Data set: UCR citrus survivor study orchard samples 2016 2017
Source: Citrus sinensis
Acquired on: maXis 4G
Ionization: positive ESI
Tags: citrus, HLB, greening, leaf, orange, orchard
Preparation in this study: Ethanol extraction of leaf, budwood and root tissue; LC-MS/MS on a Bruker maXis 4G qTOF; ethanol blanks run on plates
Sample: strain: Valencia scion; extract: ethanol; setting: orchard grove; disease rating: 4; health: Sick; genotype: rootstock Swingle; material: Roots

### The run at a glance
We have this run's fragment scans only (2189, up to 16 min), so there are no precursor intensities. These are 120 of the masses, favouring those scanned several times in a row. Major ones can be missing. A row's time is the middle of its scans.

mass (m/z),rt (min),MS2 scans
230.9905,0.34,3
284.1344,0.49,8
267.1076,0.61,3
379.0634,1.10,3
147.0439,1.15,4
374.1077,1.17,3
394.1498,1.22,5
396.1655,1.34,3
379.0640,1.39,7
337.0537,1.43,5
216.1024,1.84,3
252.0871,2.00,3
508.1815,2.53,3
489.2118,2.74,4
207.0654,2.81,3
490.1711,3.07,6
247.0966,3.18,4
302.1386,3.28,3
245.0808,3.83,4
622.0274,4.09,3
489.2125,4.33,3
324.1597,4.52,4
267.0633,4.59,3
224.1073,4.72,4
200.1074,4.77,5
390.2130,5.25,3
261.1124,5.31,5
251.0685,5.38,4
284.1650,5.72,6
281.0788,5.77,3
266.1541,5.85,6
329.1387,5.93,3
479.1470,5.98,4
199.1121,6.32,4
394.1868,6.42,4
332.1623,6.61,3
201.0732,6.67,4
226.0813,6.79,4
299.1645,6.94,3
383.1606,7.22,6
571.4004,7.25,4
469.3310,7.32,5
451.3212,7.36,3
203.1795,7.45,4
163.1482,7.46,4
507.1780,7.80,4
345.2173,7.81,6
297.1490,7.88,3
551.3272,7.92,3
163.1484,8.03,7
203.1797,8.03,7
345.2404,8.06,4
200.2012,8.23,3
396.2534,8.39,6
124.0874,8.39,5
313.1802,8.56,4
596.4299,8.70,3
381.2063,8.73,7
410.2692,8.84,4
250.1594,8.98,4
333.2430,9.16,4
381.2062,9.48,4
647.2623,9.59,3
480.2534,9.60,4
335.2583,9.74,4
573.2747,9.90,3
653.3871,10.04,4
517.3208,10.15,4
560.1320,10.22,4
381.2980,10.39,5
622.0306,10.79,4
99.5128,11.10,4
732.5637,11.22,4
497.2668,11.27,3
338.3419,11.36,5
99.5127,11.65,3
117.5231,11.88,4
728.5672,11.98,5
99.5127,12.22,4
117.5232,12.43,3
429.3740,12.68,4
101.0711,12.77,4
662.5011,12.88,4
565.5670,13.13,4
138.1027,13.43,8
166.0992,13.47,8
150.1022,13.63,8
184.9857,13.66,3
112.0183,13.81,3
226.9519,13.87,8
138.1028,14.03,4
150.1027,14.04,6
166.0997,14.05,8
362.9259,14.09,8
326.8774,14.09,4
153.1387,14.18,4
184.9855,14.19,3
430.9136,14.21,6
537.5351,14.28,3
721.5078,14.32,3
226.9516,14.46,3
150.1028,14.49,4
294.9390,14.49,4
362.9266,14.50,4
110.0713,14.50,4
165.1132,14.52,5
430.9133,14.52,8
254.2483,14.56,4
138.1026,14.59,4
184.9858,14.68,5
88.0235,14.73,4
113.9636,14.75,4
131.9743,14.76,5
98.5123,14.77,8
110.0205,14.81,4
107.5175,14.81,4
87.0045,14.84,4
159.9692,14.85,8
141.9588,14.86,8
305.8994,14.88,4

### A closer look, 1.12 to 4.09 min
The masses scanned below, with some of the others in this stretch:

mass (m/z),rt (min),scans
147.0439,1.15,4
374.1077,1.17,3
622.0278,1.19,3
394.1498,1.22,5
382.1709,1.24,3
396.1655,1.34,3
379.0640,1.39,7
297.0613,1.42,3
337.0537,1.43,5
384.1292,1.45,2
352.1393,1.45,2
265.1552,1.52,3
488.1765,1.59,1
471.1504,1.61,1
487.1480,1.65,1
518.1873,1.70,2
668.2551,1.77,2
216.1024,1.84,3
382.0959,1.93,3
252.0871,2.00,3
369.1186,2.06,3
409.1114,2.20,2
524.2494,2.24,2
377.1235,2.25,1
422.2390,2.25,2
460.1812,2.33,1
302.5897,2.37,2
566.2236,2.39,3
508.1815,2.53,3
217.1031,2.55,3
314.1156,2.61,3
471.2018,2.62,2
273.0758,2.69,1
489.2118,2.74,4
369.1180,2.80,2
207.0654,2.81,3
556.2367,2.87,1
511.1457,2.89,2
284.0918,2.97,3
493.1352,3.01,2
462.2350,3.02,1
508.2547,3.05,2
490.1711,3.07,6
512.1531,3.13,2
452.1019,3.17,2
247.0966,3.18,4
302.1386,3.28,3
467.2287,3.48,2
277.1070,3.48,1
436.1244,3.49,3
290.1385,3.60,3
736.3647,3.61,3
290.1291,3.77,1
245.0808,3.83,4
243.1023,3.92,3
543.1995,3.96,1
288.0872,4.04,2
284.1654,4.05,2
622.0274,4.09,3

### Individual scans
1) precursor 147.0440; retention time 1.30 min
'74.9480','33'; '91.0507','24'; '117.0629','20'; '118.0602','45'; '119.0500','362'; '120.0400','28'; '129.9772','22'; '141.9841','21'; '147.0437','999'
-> Composition C9H7O2+; not identified further. (p = 0.99).
Fragment ions:
- m/z 119.0500 C8H7O+
- m/z 147.0437 C9H7O2+ (precursor)

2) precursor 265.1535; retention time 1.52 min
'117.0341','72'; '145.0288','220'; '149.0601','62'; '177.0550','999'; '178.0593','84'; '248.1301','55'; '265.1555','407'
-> Composition C14H21N2O3+; not identified further. (p = 1.00).
Fragment ions:
- m/z 117.0341 C8H5O+
- m/z 145.0288 C9H5O2+
- m/z 149.0601 C9H9O2+
- m/z 177.0550 C10H9O3+
- m/z 265.1555 C14H21N2O3+ (precursor)

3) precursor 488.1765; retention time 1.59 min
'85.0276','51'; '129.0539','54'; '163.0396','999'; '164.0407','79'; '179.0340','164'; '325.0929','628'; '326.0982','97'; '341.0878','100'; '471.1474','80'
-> Tentatively CC1OC(OCC2OC(Oc3ccc4ccc(=O)oc4c3)C(O)C(O)C2O)C(O)C(O)C1O or a related isomer (C21H26O12, [M+NH4]+). (p = 0.52). Class: Coumarins and derivatives.
Fragment ions:
- m/z 85.0276 C4H5O2+
- m/z 129.0539 C6H9O3+
- m/z 163.0396 C9H7O3+
- m/z 179.0340 C9H7O4+
- m/z 325.0929 C15H17O8+
- m/z 341.0878 C15H17O9+

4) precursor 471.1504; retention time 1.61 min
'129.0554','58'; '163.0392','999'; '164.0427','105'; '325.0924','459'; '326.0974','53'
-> Appears at about the same time as scan 3, and the two masses fit one molecule, C21H26O12, as [M+NH4]+ there and [M+H]+ here. That would make the ion C21H27O12+.
Fragment ions:
- m/z 129.0554 C6H9O3+
- m/z 163.0392 C9H7O3+
- m/z 325.0924 C15H17O8+
Structure candidates for C21H26O12 [M+H]+, most likely first:
- CC1OC(OCC2OC(Oc3ccc4ccc(=O)oc4c3)C(O)C(O)C2O)C(O)C(O)C1O: 0.43
- CC1OC(OC2C(Oc3ccc4ccc(=O)oc4c3)OC(CO)C(O)C2O)C(O)C(O)C1O: 0.06
- something else: 0.51

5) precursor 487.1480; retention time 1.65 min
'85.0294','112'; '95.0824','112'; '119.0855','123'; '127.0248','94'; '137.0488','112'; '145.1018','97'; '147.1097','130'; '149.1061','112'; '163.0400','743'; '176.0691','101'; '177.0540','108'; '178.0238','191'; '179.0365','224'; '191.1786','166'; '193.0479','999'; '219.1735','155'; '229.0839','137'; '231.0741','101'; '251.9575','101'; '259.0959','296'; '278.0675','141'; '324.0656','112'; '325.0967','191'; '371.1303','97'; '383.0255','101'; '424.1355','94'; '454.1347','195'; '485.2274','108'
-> Fragments with one fitting formula: 145.1018 C11H13+, 119.0855 C9H11+. Formula: undetermined. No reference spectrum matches.

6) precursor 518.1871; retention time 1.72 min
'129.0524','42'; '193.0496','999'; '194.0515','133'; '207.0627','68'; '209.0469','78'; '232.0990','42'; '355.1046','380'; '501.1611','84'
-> Composition C22H32NO13+; not identified further. (p = 1.00).
Fragment ions:
- m/z 193.0496 C10H9O4+
- m/z 355.1046 C19H17NO6+•
- m/z 501.1611 C22H29O13+

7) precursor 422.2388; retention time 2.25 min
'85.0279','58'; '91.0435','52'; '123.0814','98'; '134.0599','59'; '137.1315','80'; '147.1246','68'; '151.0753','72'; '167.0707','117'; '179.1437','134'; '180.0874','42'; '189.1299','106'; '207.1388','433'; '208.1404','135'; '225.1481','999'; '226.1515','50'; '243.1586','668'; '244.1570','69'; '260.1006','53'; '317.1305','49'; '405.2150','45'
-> C19H36NO9+; most likely C19H32O9 as [M+NH4]+. No structure assigned. (p = 0.92).
Fragment ions:
- m/z 85.0279 C4H5O2+
- m/z 123.0814 C8H11O+
- m/z 151.0753 C9H11O2+
- m/z 167.0707 C9H11O3+
- m/z 179.1437 C12H19O+
- m/z 180.0874 C6H14NO5+
- m/z 207.1388 C13H19O2+
- m/z 225.1481 C13H21O3+
- m/z 243.1586 C13H23O4+

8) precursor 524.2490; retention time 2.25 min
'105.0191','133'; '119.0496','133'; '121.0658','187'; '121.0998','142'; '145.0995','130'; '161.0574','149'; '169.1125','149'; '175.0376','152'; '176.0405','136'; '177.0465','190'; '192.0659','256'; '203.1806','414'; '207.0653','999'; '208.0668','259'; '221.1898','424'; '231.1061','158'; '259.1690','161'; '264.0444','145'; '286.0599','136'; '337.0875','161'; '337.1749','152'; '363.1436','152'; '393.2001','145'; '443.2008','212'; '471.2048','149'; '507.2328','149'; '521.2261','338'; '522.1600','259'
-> Composition C26H38NO10+; not identified further. A better scan would help confirm this.

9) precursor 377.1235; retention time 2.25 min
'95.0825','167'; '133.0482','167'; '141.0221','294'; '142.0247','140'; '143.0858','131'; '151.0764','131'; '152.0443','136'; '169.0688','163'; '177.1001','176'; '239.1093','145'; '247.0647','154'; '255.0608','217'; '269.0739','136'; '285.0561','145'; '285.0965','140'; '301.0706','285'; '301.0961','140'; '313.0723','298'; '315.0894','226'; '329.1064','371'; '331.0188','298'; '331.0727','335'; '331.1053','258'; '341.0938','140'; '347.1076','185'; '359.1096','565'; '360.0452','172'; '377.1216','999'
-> Ion formula probably C19H21O8+. A better scan would help confirm this. Some main peaks are unassigned, so the spectrum may be mixed.

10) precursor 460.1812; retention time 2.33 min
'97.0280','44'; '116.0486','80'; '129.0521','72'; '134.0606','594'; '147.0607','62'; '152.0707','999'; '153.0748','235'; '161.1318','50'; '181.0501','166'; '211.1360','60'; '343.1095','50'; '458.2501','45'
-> C20H30NO11+; most likely C20H29NO11 as [M+H]+. No structure assigned. (p = 0.94).
Fragment ions:
- m/z 97.0280 C5H5O2+
- m/z 116.0486 C8H6N+
- m/z 134.0606 C8H8NO+
- m/z 152.0707 C8H10NO2+
- m/z 161.1318 C12H17+
- m/z 181.0501 C9H9O4+

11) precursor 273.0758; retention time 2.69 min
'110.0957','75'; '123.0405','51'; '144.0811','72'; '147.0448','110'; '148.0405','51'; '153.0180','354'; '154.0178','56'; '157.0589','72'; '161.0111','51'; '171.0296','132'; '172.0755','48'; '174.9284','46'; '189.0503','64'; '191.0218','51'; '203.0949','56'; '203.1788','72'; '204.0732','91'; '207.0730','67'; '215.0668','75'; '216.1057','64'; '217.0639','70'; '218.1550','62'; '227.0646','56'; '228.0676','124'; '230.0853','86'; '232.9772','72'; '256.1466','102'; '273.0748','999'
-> Ion formula probably C15H13O5+.

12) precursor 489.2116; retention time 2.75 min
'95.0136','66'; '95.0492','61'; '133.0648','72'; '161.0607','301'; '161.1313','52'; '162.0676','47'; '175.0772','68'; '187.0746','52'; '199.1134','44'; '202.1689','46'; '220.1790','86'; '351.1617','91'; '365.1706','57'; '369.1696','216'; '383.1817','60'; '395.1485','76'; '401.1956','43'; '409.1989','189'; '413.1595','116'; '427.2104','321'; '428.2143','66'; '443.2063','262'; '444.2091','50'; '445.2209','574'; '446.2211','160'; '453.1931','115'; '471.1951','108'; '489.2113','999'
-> C26H33O9+; most likely C26H32O9 as [M+H]+. No structure assigned. (p = 0.95).
Fragment ions:
- m/z 95.0136 C5H3O2+
- m/z 95.0492 C6H7O+
- m/z 133.0648 C9H9O+
- m/z 161.0607 C10H9O2+
- m/z 187.0746 C12H11O2+
- m/z 369.1696 C22H25O5+
- m/z 395.1485 C23H23O6+
- m/z 401.1956 C23H29O6+
- m/z 413.1595 C23H25O7+
- m/z 427.2104 C25H31O6+
- m/z 443.2063 C25H31O7+
- m/z 445.2209 C25H33O7+
- m/z 489.2113 C26H33O9+ (precursor)

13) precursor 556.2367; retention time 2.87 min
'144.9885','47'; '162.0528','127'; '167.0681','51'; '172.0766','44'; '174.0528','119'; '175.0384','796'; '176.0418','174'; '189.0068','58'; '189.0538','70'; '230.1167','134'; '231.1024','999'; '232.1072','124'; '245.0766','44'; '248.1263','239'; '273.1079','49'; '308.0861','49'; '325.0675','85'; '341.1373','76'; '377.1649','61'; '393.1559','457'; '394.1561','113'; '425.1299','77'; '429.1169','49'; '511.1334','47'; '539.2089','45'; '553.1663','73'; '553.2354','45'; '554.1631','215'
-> C26H38NO12+; most likely C26H34O12 as [M+NH4]+. No structure assigned. (p = 0.90).
Fragment ions:
- m/z 172.0766 C11H10NO+
- m/z 175.0384 C10H7O3+
- m/z 189.0538 C11H9O3+
- m/z 231.1024 C14H15O3+
- m/z 377.1649 C13H29O12+
- m/z 393.1559 C20H25O8+
Structure candidates for C26H34O12 [M+NH4]+, most likely first:
- CC(C)=CCc1c(OC2OC(COC3OC(C)C(O)C(O)C3O)C(O)C(O)C2O)ccc2ccc(=O)oc12 (in silico): 0.15
- CC(C)=CCc1cc2ccc(=O)oc2cc1OC1OC(COC2OC(C)C(O)C(O)C2O)C(O)C(O)C1O (in silico): 0.05
- something else: 0.80

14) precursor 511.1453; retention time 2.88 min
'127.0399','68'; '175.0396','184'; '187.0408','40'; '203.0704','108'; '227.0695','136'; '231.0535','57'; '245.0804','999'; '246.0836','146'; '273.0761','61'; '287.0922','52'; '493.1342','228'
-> C23H27O13+; most likely C23H26O13 as [M+H]+. No structure assigned. (p = 0.96).
Fragment ions:
- m/z 127.0399 C6H7O3+
- m/z 175.0396 C10H7O3+
- m/z 203.0704 C12H11O3+
- m/z 227.0695 C14H11O3+
- m/z 245.0804 C14H13O4+
- m/z 273.0761 C15H13O5+
- m/z 287.0922 C16H15O5+
- m/z 493.1342 C23H25O12+
Structure candidates for C23H26O13 [M+H]+, most likely first:
- CC1(C)Oc2ccc3ccc(=O)oc3c2C(O)C1OC1OC(COC(=O)CC(=O)O)C(O)C(O)C1O (in silico): 0.14
- something else: 0.86

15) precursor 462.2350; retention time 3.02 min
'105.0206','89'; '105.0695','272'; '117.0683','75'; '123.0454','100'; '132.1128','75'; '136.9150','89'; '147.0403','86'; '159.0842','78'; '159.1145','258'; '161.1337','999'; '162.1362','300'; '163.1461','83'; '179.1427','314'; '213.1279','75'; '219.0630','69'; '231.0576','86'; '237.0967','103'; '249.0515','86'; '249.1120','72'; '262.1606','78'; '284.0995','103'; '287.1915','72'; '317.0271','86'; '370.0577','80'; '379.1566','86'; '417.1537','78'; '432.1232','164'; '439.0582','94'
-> Fragments with one fitting formula: 132.1128 C5H14N3O+, 105.0695 C8H9+. Formula: undetermined. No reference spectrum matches.

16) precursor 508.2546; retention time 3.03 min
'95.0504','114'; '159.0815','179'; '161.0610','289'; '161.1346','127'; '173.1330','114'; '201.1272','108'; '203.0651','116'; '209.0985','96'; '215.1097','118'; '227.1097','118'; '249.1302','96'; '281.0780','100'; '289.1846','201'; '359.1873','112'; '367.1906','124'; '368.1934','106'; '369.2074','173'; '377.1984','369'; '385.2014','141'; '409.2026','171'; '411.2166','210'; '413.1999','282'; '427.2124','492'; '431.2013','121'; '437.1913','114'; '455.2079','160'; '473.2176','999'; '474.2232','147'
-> Composition C26H38NO9+; not identified further. (p = 0.97).
Fragment ions:
- m/z 159.0815 C11H11O+
- m/z 173.1330 C13H17+
- m/z 201.1272 C14H17O+
- m/z 359.1873 C24H25NO2+•
- m/z 367.1906 C23H27O4+
- m/z 369.2074 C23H29O4+
- m/z 377.1984 C24H27NO3+•
- m/z 385.2014 C23H29O5+
- m/z 409.2026 C25H29O5+
- m/z 411.2166 C25H31O5+
- m/z 427.2124 C25H31O6+
- m/z 455.2079 C26H31O7+
- m/z 473.2176 C26H33O8+

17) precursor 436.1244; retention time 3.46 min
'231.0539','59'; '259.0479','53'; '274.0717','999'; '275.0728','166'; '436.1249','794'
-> C20H22NO10+; most likely C20H21NO10 as [M+H]+. No structure assigned. (p = 0.90).
Fragment ions:
- m/z 274.0717 C14H12NO5+
- m/z 436.1249 C20H22NO10+ (precursor)

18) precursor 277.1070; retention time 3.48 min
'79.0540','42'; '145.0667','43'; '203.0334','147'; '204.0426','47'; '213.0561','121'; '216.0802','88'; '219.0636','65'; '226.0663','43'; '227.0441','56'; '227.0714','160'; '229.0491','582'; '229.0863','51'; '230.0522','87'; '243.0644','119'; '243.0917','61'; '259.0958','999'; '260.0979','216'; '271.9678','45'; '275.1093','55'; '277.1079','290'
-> C15H17O5+; most likely C15H16O5 as [M+H]+. No structure assigned. (p = 0.95).
Fragment ions:
- m/z 79.0540 C6H7+
- m/z 203.0334 C11H7O4+
- m/z 227.0714 C14H11O3+
- m/z 229.0491 C13H9O4+
- m/z 229.0863 C14H13O3+
- m/z 243.0644 C14H11O4+
- m/z 259.0958 C15H15O4+
- m/z 277.1079 C15H17O5+ (precursor)

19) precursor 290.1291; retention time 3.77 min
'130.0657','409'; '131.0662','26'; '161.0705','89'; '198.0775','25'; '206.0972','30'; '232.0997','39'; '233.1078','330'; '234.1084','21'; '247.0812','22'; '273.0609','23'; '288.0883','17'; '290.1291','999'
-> C18H16N3O+; most likely C18H15N3O as [M+H]+. No structure assigned. (p = 0.91).
Fragment ions:
- m/z 130.0657 C9H8N+
- m/z 161.0705 C9H9N2O+
- m/z 206.0972 C15H12N+
- m/z 233.1078 C16H13N2+
- m/z 290.1291 C18H16N3O+ (precursor)

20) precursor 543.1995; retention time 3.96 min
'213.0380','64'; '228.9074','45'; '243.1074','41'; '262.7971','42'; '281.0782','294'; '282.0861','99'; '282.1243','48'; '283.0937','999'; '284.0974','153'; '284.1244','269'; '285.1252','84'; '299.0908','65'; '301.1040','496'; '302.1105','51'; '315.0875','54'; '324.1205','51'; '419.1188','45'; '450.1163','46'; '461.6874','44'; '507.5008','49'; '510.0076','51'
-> Composition C30H32NaO8+; not identified further. (p = 0.94).
Fragment ions:
- m/z 213.0380 C7H10NaO6+
- m/z 243.1074 C8H19O8+
- m/z 281.0782 C15H14NaO4+
- m/z 283.0937 C15H16NaO4+
- m/z 299.0908 C17H15O5+
- m/z 301.1040 C15H18NaO5+
- m/z 315.0875 C17H15O6+

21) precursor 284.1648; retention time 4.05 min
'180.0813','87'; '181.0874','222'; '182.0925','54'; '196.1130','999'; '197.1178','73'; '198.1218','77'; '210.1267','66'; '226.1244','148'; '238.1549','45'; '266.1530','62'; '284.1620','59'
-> Composition C18H22NO2+; not identified further. (p = 0.96).
Fragment ions:
- m/z 180.0813 C13H10N+
- m/z 196.1130 C14H14N+
- m/z 284.1620 C18H22NO2+ (precursor)

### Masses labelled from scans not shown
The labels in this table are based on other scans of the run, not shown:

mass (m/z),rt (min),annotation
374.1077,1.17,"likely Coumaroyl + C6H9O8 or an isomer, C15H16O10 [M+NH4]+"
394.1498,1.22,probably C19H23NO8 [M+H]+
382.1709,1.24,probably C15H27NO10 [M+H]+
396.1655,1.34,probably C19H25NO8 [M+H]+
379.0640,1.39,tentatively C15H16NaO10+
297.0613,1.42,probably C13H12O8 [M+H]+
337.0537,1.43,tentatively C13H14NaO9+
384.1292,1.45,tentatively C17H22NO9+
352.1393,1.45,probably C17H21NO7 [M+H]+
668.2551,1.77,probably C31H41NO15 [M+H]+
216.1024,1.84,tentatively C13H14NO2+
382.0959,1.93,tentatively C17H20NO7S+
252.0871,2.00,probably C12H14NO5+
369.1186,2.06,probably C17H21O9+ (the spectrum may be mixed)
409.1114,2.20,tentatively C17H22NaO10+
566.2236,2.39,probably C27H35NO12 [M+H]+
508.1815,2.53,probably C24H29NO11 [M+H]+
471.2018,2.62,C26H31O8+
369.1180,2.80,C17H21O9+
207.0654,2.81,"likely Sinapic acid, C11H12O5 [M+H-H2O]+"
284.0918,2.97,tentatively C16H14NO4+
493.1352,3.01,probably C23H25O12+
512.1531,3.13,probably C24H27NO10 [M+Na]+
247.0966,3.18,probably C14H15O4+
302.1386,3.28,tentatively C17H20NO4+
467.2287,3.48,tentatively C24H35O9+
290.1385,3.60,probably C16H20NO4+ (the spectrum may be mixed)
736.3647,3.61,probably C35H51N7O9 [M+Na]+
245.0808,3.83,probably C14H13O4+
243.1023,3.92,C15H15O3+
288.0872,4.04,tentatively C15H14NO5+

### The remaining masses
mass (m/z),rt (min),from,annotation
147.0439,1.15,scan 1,C9H7O2+
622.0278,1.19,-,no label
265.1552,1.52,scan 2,C14H21N2O3+
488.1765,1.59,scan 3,"tentatively CC1OC(OCC2OC(Oc3ccc4ccc(=O)oc4c3)C(O)C(O)C2O)C(O)C(O)C1O or an isomer, C21H26O12 [M+NH4]+"
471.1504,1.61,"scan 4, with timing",probably [M+H]+ of the molecule that gives 488.1765 (C21H26O12)
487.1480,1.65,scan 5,no label
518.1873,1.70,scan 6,C22H32NO13+
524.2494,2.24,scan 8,probably C26H38NO10+
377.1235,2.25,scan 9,tentatively C19H21O8+ (the spectrum may be mixed)
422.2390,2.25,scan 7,probably C19H32O9 [M+NH4]+
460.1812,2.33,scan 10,probably C20H29NO11 [M+H]+
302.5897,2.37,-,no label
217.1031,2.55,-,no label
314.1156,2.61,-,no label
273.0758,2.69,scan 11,tentatively C15H13O5+
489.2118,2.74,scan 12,probably C26H32O9 [M+H]+
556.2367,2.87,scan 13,probably C26H34O12 [M+NH4]+
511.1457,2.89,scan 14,probably C23H26O13 [M+H]+
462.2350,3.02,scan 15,no label
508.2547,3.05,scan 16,C26H38NO9+
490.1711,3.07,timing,probably [M+H]+ of the molecule that gives 512.1531 (C24H27NO10)
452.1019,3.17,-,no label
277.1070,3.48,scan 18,probably C15H16O5 [M+H]+
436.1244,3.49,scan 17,probably C20H21NO10 [M+H]+
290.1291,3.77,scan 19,probably C18H15N3O [M+H]+
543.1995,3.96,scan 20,C30H32NaO8+
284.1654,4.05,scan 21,C18H22NO2+
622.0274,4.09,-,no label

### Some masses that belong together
- At 1.59 min, 2 masses probably come from one molecule, tentatively CC1OC(OCC2OC(Oc3ccc4ccc(=O)oc4c3)C(O)C(O)C2O)C(O)C(O)C1O or an isomer (C21H26O12): 488.1765 [M+NH4]+ and 471.1504 [M+H]+.
- At 3.13 min, 2 masses probably come from one molecule, C24H27NO10: 512.1531 [M+Na]+ and 490.1711 [M+H]+.